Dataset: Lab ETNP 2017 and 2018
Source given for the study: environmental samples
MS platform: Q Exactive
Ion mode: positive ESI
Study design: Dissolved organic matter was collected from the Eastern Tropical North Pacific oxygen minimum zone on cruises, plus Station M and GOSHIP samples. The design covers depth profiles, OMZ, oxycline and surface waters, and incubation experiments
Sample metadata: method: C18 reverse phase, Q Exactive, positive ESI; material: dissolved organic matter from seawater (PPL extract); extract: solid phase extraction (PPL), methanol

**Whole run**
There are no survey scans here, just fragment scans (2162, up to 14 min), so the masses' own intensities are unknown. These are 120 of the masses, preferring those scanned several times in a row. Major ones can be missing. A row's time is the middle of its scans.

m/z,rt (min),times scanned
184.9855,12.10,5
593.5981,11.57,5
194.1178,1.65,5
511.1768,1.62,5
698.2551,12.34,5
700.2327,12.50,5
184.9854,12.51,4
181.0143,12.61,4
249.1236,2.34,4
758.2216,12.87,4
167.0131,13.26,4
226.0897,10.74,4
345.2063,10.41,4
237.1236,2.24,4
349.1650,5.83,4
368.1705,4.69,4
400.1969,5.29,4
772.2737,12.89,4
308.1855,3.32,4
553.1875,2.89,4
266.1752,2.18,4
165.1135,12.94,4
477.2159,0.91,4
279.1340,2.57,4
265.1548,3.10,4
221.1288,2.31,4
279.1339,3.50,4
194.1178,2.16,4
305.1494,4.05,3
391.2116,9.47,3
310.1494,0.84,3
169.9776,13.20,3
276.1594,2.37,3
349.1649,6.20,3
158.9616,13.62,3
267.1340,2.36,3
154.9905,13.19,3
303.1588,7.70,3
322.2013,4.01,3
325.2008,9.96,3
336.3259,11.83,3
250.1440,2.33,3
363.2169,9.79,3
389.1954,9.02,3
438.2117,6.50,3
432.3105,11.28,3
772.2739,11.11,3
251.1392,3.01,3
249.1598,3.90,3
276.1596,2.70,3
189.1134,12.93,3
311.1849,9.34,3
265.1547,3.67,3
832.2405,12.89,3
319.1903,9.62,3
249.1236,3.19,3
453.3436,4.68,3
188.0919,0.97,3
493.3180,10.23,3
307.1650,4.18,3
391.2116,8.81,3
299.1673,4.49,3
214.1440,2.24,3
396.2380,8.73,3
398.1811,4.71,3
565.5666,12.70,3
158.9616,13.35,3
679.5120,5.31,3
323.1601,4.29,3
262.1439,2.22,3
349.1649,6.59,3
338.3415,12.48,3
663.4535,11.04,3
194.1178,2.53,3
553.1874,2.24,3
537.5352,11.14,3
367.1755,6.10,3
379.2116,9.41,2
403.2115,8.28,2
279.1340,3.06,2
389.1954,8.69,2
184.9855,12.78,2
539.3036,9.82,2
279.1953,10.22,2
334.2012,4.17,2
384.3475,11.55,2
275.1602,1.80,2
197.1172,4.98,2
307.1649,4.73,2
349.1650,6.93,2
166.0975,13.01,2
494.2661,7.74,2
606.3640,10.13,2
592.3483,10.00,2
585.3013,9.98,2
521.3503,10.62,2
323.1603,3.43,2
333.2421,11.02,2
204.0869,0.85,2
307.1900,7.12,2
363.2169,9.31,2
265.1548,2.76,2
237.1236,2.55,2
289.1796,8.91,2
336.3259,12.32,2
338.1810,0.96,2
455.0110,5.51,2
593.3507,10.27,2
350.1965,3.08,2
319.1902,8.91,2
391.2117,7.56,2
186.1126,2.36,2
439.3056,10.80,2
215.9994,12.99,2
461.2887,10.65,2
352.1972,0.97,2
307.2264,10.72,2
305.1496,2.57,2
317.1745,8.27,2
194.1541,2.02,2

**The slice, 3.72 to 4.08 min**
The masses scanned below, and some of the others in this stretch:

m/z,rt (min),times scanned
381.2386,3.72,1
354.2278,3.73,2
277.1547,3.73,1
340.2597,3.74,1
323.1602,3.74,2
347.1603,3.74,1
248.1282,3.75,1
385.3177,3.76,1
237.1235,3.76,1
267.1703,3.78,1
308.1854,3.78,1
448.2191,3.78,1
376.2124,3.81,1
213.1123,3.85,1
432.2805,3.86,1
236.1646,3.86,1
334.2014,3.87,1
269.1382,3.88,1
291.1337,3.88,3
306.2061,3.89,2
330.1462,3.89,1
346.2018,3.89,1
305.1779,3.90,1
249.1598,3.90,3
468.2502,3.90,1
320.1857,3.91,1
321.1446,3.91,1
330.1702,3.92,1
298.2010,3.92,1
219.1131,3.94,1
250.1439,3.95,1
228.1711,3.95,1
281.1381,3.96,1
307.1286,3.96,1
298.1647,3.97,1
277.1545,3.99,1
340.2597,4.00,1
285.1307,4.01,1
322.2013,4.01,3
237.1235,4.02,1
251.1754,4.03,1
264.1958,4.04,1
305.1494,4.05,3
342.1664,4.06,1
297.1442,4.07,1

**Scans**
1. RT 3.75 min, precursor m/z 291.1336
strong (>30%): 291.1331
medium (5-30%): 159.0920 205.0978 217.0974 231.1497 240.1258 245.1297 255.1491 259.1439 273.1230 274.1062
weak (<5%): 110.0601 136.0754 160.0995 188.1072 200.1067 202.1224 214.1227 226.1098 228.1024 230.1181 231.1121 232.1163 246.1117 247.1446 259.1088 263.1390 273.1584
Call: Composition C15H19N2O4+; not identified further.
Peak formulas, by exact mass: m/z 110.0601 C6H8NO+; m/z 136.0754 C8H10NO+; m/z 159.0920 C10H11N2+; m/z 188.1072 C12H14NO+; m/z 200.1067 C13H14NO+ (loss of C2H5NO3); m/z 202.1224 C13H16NO+ (loss of C2H3NO3); m/z 205.0978 C11H13N2O2+ (loss of C4H6O2); m/z 214.1227 C14H16NO+ (loss of CH3NO3); m/z 217.0974 C12H13N2O2+ (loss of C3H6O2); m/z 226.1098 C14H14N2O+•; m/z 228.1024 C14H14NO2+ (loss of CH5NO2); m/z 230.1181 C14H16NO2+ (loss of CH3NO2); m/z 231.1121 C13H15N2O2+ (loss of C2H4O2); m/z 246.1117 C14H16NO3+ (loss of CH3NO); m/z 247.1446 C14H19N2O2+ (loss of CO2); m/z 259.1088 C14H15N2O3+ (loss of CH4O); m/z 263.1390 C14H19N2O3+ (loss of CO); m/z 273.1230 C15H17N2O3+ (loss of H2O); m/z 274.1062 C15H16NO4+ (loss of NH3); m/z 291.1331 precursor

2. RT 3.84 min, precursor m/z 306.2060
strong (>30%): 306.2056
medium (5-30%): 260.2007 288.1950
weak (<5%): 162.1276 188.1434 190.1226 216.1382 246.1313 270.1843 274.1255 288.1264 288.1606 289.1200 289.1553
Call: Likely formula C18H27NO3 ([M+H]+, ion C18H28NO3+).
Peak formulas, by exact mass: m/z 162.1276 C11H16N+; m/z 188.1434 C13H18N+; m/z 190.1226 C12H16NO+; m/z 260.2007 C17H26NO+ (loss of CH2O2); m/z 270.1843 C18H24NO+ (loss of 2 H2O); m/z 288.1950 C18H26NO2+ (loss of H2O); m/z 306.2056 precursor

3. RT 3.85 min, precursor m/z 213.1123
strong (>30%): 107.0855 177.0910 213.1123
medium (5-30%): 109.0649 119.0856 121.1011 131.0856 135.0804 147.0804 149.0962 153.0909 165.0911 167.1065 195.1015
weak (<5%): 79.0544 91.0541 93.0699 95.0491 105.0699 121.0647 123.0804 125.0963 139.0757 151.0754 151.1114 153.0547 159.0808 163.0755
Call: Likely formula C11H16O4 ([M+H]+, ion C11H17O4+).
Peak formulas, by exact mass: m/z 79.0544 C6H7+; m/z 91.0541 C7H7+; m/z 93.0699 C7H9+; m/z 95.0491 C6H7O+; m/z 105.0699 C8H9+; m/z 107.0855 C8H11+; m/z 109.0649 C7H9O+; m/z 119.0856 C9H11+ (loss of C2H6O4); m/z 121.0647 C8H9O+ (loss of C3H8O3); m/z 123.0804 C8H11O+ (loss of C3H6O3); m/z 125.0963 C8H13O+ (loss of C3H4O3); m/z 131.0856 C10H11+; m/z 139.0757 C8H11O2+ (loss of C3H6O2); m/z 147.0804 C10H11O+; m/z 149.0962 C10H13O+ (loss of CH2O2 + H2O); m/z 151.0754 C9H11O2+ (loss of C2H6O2); m/z 151.1114 C10H15O+ (loss of CH2O3); m/z 153.0547 C8H9O3+ (loss of C3H8O); m/z 153.0909 C9H13O2+ (loss of C2H4O2); m/z 159.0808 C11H11O+ (loss of 3 H2O); m/z 163.0755 C10H11O2+; m/z 165.0911 C10H13O2+ (loss of CH4O2); m/z 167.1065 C10H15O2+ (loss of CH2O2); m/z 177.0910 C11H13O2+ (loss of 2 H2O); m/z 195.1015 C11H15O3+ (loss of H2O); m/z 213.1123 precursor

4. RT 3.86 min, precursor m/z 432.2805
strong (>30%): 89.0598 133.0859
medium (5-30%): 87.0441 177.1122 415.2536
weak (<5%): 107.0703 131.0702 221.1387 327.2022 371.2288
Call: [M+NH4]+ of C18H38O10, probably Nonaethylene glycol, OCCOCCOCCOCCOCCOCCOCCOCCOCCO.
Chance of each structure for C18H38O10 [M+NH4]+: Nonaethylene glycol, OCCOCCOCCOCCOCCOCCOCCOCCOCCO: 88%; not listed: 12%
Peak formulas, by exact mass: m/z 87.0441 C4H7O2+; m/z 89.0598 C4H9O2+; m/z 177.1122 C8H17O4+; m/z 221.1387 C10H21O5+; m/z 415.2536 C18H39O10+ (loss of NH3)

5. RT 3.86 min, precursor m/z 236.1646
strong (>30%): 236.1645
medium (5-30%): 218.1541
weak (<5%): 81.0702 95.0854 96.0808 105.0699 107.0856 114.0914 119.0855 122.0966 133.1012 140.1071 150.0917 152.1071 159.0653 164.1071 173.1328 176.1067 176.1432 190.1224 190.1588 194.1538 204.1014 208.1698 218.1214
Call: Composition C14H22NO2+; not identified further.
Peak formulas, by exact mass: m/z 95.0854 C7H11+; m/z 96.0808 C6H10N+; m/z 105.0699 C8H9+; m/z 114.0914 C6H12NO+; m/z 119.0855 C9H11+; m/z 140.1071 C8H14NO+ (loss of C6H8O); m/z 152.1071 C9H14NO+ (loss of C5H8O); m/z 164.1071 C10H14NO+ (loss of C4H8O); m/z 190.1224 C12H16NO+ (loss of C2H6O); m/z 190.1588 C13H20N+ (loss of CH2O2); m/z 208.1698 C13H22NO+ (loss of CO); m/z 218.1541 C14H20NO+ (loss of H2O); m/z 236.1645 precursor

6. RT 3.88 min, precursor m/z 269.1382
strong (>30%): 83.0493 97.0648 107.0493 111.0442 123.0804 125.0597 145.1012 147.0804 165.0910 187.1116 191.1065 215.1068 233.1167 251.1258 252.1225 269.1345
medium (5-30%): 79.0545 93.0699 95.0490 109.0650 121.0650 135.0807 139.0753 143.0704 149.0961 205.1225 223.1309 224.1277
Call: Mass differences fit 2 H2O to 233.1167, 3 H2O to 215.1068, CH2O2 + H2O to 205.1225, C6H10O4 to 123.0804. Small ions: 149.0961 C10H13O+, 143.0704 C7H11O3+, 125.0597 C7H9O2+, 123.0804 C8H11O+, 121.0650 C8H9O+, 111.0442 C6H7O2+, 109.0650 C7H9O+, 107.0493 C7H7O+, 97.0648 C6H9O+, 95.0490 C6H7O+, 93.0699 C7H9+, 83.0493 C5H7O+, 79.0545 C6H7+.

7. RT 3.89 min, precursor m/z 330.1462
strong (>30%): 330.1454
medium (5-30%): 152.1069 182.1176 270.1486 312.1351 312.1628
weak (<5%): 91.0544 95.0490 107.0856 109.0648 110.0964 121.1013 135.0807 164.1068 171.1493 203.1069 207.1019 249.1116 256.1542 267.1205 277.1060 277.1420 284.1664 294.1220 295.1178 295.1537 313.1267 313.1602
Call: Mass differences fit H2O to 312.1351. Small ions: 152.1069 C9H14NO+, 110.0964 C7H12N+, 109.0648 C7H9O+. Formula candidates: C17H20N3O4+, score 0.08.

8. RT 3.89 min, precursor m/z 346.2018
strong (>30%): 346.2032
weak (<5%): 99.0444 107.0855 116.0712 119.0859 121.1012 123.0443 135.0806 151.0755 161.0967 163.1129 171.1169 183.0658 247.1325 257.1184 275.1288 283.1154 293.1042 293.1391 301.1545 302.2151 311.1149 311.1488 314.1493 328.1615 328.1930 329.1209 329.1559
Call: Small ions: 171.1169 C13H15+, 123.0443 C7H7O2+, 119.0859 C9H11+, 116.0712 C5H10NO2+, 107.0855 C8H11+, 99.0444 C5H7O2+.

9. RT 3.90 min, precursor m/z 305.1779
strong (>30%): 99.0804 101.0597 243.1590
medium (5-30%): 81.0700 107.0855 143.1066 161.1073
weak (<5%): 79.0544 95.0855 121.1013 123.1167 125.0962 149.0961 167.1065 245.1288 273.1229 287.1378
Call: Formula candidates: C15H29O4S+, score 0.61. The first would be C15H28O4S as [M+H]+. If C15H29O4S+: peaks explained: 243.1590 C13H23O4+, 143.1066 C8H15O2+, 125.0962 C8H13O+, 107.0855 C8H11+, 101.0597 C5H9O2+, 99.0804 C6H11O+, 81.0700 C6H9+.

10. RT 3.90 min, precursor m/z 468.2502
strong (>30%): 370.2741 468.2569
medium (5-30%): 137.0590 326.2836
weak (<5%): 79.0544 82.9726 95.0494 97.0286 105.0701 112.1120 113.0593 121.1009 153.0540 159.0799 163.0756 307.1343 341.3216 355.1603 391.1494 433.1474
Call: Mass differences fit H3PO4 to 370.2741. Formula candidates: C24H39NO6P+, score 0.36.

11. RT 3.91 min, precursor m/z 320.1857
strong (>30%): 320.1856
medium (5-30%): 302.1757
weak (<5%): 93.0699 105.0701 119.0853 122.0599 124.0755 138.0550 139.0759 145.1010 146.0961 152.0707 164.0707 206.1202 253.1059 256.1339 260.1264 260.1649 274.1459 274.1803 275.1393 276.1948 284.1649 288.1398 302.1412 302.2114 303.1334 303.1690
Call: Composition C18H26NO4+; not identified further.
Peak formulas, by exact mass: m/z 93.0699 C7H9+; m/z 105.0701 C8H9+; m/z 119.0853 C9H11+; m/z 122.0599 C7H8NO+; m/z 124.0755 C7H10NO+; m/z 138.0550 C7H8NO2+; m/z 139.0759 C8H11O2+; m/z 146.0961 C10H12N+; m/z 152.0707 C8H10NO2+; m/z 164.0707 C9H10NO2+; m/z 256.1339 C16H18NO2+; m/z 260.1649 C16H22NO2+ (loss of C2H4O2); m/z 274.1803 C17H24NO2+ (loss of CH2O2); m/z 276.1948 C17H26NO2+ (loss of CO2); m/z 284.1649 C18H22NO2+ (loss of 2 H2O); m/z 302.1757 C18H24NO3+ (loss of H2O); m/z 320.1856 precursor

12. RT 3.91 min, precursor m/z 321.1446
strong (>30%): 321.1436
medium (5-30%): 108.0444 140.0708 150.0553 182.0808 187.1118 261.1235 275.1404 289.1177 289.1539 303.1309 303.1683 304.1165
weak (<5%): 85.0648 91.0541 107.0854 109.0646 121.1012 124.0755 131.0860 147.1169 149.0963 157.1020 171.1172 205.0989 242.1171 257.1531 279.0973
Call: Likely formula C16H20N2O5 ([M+H]+, ion C16H21N2O5+).
Peak formulas, by exact mass: m/z 85.0648 C5H9O+; m/z 91.0541 C7H7+; m/z 107.0854 C8H11+; m/z 108.0444 C6H6NO+; m/z 109.0646 C7H9O+; m/z 124.0755 C7H10NO+; m/z 131.0860 C10H11+; m/z 140.0708 C7H10NO2+; m/z 147.1169 C11H15+; m/z 149.0963 C10H13O+; m/z 150.0553 C8H8NO2+; m/z 157.1020 C12H13+; m/z 171.1172 C13H15+; m/z 182.0808 C9H12NO3+; m/z 187.1118 C13H15O+; m/z 242.1171 C15H16NO2+ (loss of CH5NO3); m/z 261.1235 C14H17N2O3+ (loss of C2H4O2); m/z 279.0973 C13H15N2O5+ (loss of C3H6); m/z 289.1177 C15H17N2O4+ (loss of CH4O); m/z 304.1165 C16H18NO5+ (loss of NH3); m/z 321.1436 precursor

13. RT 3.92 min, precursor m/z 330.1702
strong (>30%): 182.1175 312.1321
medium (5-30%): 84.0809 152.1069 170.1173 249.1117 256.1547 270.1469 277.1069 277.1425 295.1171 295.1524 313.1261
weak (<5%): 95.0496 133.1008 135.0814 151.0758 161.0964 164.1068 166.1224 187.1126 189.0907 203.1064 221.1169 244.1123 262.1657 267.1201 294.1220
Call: Best ion formula, uncertain: C19H24NO4+.

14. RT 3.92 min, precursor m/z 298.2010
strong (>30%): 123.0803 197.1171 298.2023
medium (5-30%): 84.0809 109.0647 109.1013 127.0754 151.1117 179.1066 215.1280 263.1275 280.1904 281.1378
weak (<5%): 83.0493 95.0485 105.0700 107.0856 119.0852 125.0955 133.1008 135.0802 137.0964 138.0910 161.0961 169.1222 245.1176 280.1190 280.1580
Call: Best ion formula, uncertain: C16H28NO4+.
Peak formulas, by exact mass: m/z 83.0493 C5H7O+; m/z 84.0809 C5H10N+; m/z 107.0856 C8H11+; m/z 109.0647 C7H9O+; m/z 109.1013 C8H13+; m/z 123.0803 C8H11O+; m/z 127.0754 C7H11O2+; m/z 151.1117 C10H15O+; m/z 161.0961 C11H13O+; m/z 179.1066 C11H15O2+; m/z 197.1171 C11H17O3+; m/z 215.1280 C11H19O4+ (loss of C5H9N); m/z 280.1904 C16H26NO3+ (loss of H2O); m/z 298.2023 precursor

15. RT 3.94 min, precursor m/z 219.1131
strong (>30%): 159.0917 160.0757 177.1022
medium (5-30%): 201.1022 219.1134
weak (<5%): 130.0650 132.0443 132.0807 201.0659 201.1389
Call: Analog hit: C5:0 Serotonin | CCCCC(=O)NCCc1c[nH]c2ccc(O)cc12 | [M+H]+ | delta -42.0470 | -C3H6. So [M+H]+ of C12H14N2O2. Treat the relationship as a lead only.
Peak formulas, by exact mass: m/z 132.0443 C8H6NO+ (loss of C4H9NO); m/z 132.0807 C9H10N+ (loss of C3H5NO2); m/z 159.0917 C10H11N2+ (loss of C2H4O2); m/z 160.0757 C10H10NO+ (loss of C2H5NO); m/z 177.1022 C10H13N2O+ (loss of C2H2O); m/z 201.1022 C12H13N2O+ (loss of H2O); m/z 219.1134 precursor

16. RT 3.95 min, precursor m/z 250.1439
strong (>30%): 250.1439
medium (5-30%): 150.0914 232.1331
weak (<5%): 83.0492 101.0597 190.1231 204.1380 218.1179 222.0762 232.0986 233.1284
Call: Composition C14H20NO3+; not identified further.
Peak formulas, by exact mass: m/z 101.0597 C5H9O2+; m/z 150.0914 C9H12NO+; m/z 204.1380 C13H18NO+ (loss of CH2O2); m/z 232.1331 C14H18NO2+ (loss of H2O); m/z 250.1439 precursor

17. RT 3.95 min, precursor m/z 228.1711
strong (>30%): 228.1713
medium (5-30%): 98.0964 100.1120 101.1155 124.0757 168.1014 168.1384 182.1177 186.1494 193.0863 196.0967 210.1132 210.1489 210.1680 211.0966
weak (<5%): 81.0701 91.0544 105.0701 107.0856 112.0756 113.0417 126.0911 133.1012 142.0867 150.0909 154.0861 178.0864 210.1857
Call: Likely formula C11H21N3O2 ([M+H]+, ion C11H22N3O2+). This scan alone may not settle the call.
Peak formulas, by exact mass: m/z 81.0701 C6H9+; m/z 91.0544 C7H7+; m/z 98.0964 C6H12N+; m/z 100.1120 C6H14N+; m/z 105.0701 C8H9+; m/z 107.0856 C8H11+; m/z 112.0756 C6H10NO+; m/z 124.0757 C7H10NO+; m/z 126.0911 C7H12NO+; m/z 142.0867 C7H12NO2+ (loss of C4H10N2); m/z 150.0909 C9H12NO+; m/z 154.0861 C8H12NO2+ (loss of C3H10N2); m/z 168.1014 C9H14NO2+ (loss of C2H8N2); m/z 168.1384 C10H18NO+ (loss of CH4N2O); m/z 182.1177 C10H16NO2+ (loss of CH6N2); m/z 186.1494 C10H20NO2+ (loss of CH2N2); m/z 228.1713 precursor

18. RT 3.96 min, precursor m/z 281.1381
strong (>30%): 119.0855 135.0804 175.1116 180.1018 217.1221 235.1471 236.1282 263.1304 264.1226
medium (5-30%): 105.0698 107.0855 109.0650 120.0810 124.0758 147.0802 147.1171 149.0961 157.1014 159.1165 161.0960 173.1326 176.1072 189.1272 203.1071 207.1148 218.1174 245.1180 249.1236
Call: Mass differences fit 2 H2O to 245.1180, CH2O2 + H2O to 217.1221, C5H8O4 to 149.0961, C6H10O5 to 119.0855. Small ions: 173.1326 C13H17+, 159.1165 C12H15+, 157.1014 C12H13+, 149.0961 C10H13O+, 147.1171 C11H15+, 124.0758 C7H10NO+, 120.0810 C8H10N+, 119.0855 C9H11+, 109.0650 C7H9O+, 107.0855 C8H11+, 105.0698 C8H9+. Possible markers: 120.0810 (phenylalanine immonium).

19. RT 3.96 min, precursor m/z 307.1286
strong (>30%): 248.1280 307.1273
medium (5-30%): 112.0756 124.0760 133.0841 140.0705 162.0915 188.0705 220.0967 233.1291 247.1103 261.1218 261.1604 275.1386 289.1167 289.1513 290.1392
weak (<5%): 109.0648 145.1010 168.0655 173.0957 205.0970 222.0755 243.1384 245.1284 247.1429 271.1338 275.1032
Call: Best ion formula, uncertain: C15H19N2O5+.
Peak formulas, by exact mass: m/z 109.0648 C7H9O+; m/z 112.0756 C6H10NO+; m/z 124.0760 C7H10NO+; m/z 140.0705 C7H10NO2+; m/z 162.0915 C10H12NO+; m/z 168.0655 C8H10NO3+; m/z 188.0705 C11H10NO2+; m/z 205.0970 C11H13N2O2+; m/z 220.0967 C12H14NO3+ (loss of C3H5NO2); m/z 222.0755 C11H12NO4+ (loss of C4H7NO); m/z 233.1291 C13H17N2O2+ (loss of C2H2O3); m/z 245.1284 C14H17N2O2+ (loss of CH2O3); m/z 248.1280 C14H18NO3+ (loss of CHNO2); m/z 307.1273 precursor

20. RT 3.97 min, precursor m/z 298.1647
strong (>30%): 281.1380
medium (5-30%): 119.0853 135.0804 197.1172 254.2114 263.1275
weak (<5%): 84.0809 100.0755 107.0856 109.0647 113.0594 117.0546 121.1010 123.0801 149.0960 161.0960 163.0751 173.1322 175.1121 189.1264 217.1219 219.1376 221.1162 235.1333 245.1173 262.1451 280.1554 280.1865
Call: Composition C15H24NO5+; not identified further.
Peak formulas, by exact mass: m/z 117.0546 C5H9O3+; m/z 119.0853 C9H11+; m/z 175.1121 C12H15O+; m/z 197.1172 C11H17O3+; m/z 217.1219 C14H17O2+; m/z 219.1376 C14H19O2+ (loss of CH5NO3); m/z 245.1173 C15H17O3+ (loss of 2 H2O + NH3); m/z 263.1275 C15H19O4+ (loss of H2O + NH3); m/z 280.1554 C15H22NO4+ (loss of H2O); m/z 281.1380 C15H21O5+ (loss of NH3)

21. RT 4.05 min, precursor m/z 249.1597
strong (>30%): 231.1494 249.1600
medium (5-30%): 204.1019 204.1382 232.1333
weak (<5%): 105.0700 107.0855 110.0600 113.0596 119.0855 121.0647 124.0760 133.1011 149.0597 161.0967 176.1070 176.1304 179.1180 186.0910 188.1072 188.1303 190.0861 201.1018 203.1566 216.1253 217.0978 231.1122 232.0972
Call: Composition C14H21N2O2+; not identified further.
Peak formulas, by exact mass: m/z 110.0600 C6H8NO+; m/z 124.0760 C7H10NO+; m/z 161.0967 C11H13O+ (loss of C3H8N2O); m/z 176.1070 C11H14NO+ (loss of C3H7NO); m/z 179.1180 C10H15N2O+ (loss of C4H6O); m/z 186.0910 C12H12NO+; m/z 188.1072 C12H14NO+ (loss of C2H7NO); m/z 201.1018 C12H13N2O+; m/z 204.1019 C12H14NO2+ (loss of C2H7N); m/z 204.1382 C13H18NO+ (loss of CH3NO); m/z 231.1494 C14H19N2O+ (loss of H2O); m/z 232.1333 C14H18NO2+ (loss of NH3); m/z 249.1600 precursor

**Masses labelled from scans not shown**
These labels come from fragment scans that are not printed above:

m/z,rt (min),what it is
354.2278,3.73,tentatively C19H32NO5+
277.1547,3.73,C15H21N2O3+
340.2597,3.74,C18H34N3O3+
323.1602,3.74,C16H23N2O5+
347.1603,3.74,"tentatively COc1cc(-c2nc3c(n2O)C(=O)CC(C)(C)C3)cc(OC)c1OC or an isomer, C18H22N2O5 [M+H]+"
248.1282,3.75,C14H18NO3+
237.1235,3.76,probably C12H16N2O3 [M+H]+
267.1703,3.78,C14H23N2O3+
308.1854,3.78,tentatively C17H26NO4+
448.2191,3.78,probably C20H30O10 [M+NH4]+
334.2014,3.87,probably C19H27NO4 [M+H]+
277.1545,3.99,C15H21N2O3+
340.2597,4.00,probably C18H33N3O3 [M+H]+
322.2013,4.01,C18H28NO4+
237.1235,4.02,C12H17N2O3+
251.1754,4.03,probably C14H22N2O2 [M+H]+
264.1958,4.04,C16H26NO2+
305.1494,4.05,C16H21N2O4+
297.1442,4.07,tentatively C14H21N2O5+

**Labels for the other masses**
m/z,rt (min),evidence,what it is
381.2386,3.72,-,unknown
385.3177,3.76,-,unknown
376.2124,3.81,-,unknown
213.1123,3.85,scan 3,probably C11H16O4 [M+H]+
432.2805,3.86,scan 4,"likely Nonaethylene glycol, C18H38O10 [M+NH4]+, usually a lab contaminant"
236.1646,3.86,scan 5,C14H22NO2+
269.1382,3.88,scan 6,unknown
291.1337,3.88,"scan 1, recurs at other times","C15H19N2O4+ (perhaps background, or a peak's tail)"
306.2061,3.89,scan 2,probably C18H27NO3 [M+H]+
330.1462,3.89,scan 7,unknown
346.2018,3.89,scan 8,unknown
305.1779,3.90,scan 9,unknown
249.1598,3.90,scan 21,C14H21N2O2+
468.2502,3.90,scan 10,unknown
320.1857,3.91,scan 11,C18H26NO4+
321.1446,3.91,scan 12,probably C16H20N2O5 [M+H]+
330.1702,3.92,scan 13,tentatively C19H24NO4+
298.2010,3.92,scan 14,tentatively C16H28NO4+
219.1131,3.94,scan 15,probably C12H14N2O2 [M+H]+
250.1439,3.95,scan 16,C14H20NO3+
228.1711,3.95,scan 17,probably C11H21N3O2 [M+H]+
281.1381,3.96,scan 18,unknown
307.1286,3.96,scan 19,tentatively C15H19N2O5+
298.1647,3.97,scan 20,C15H24NO5+
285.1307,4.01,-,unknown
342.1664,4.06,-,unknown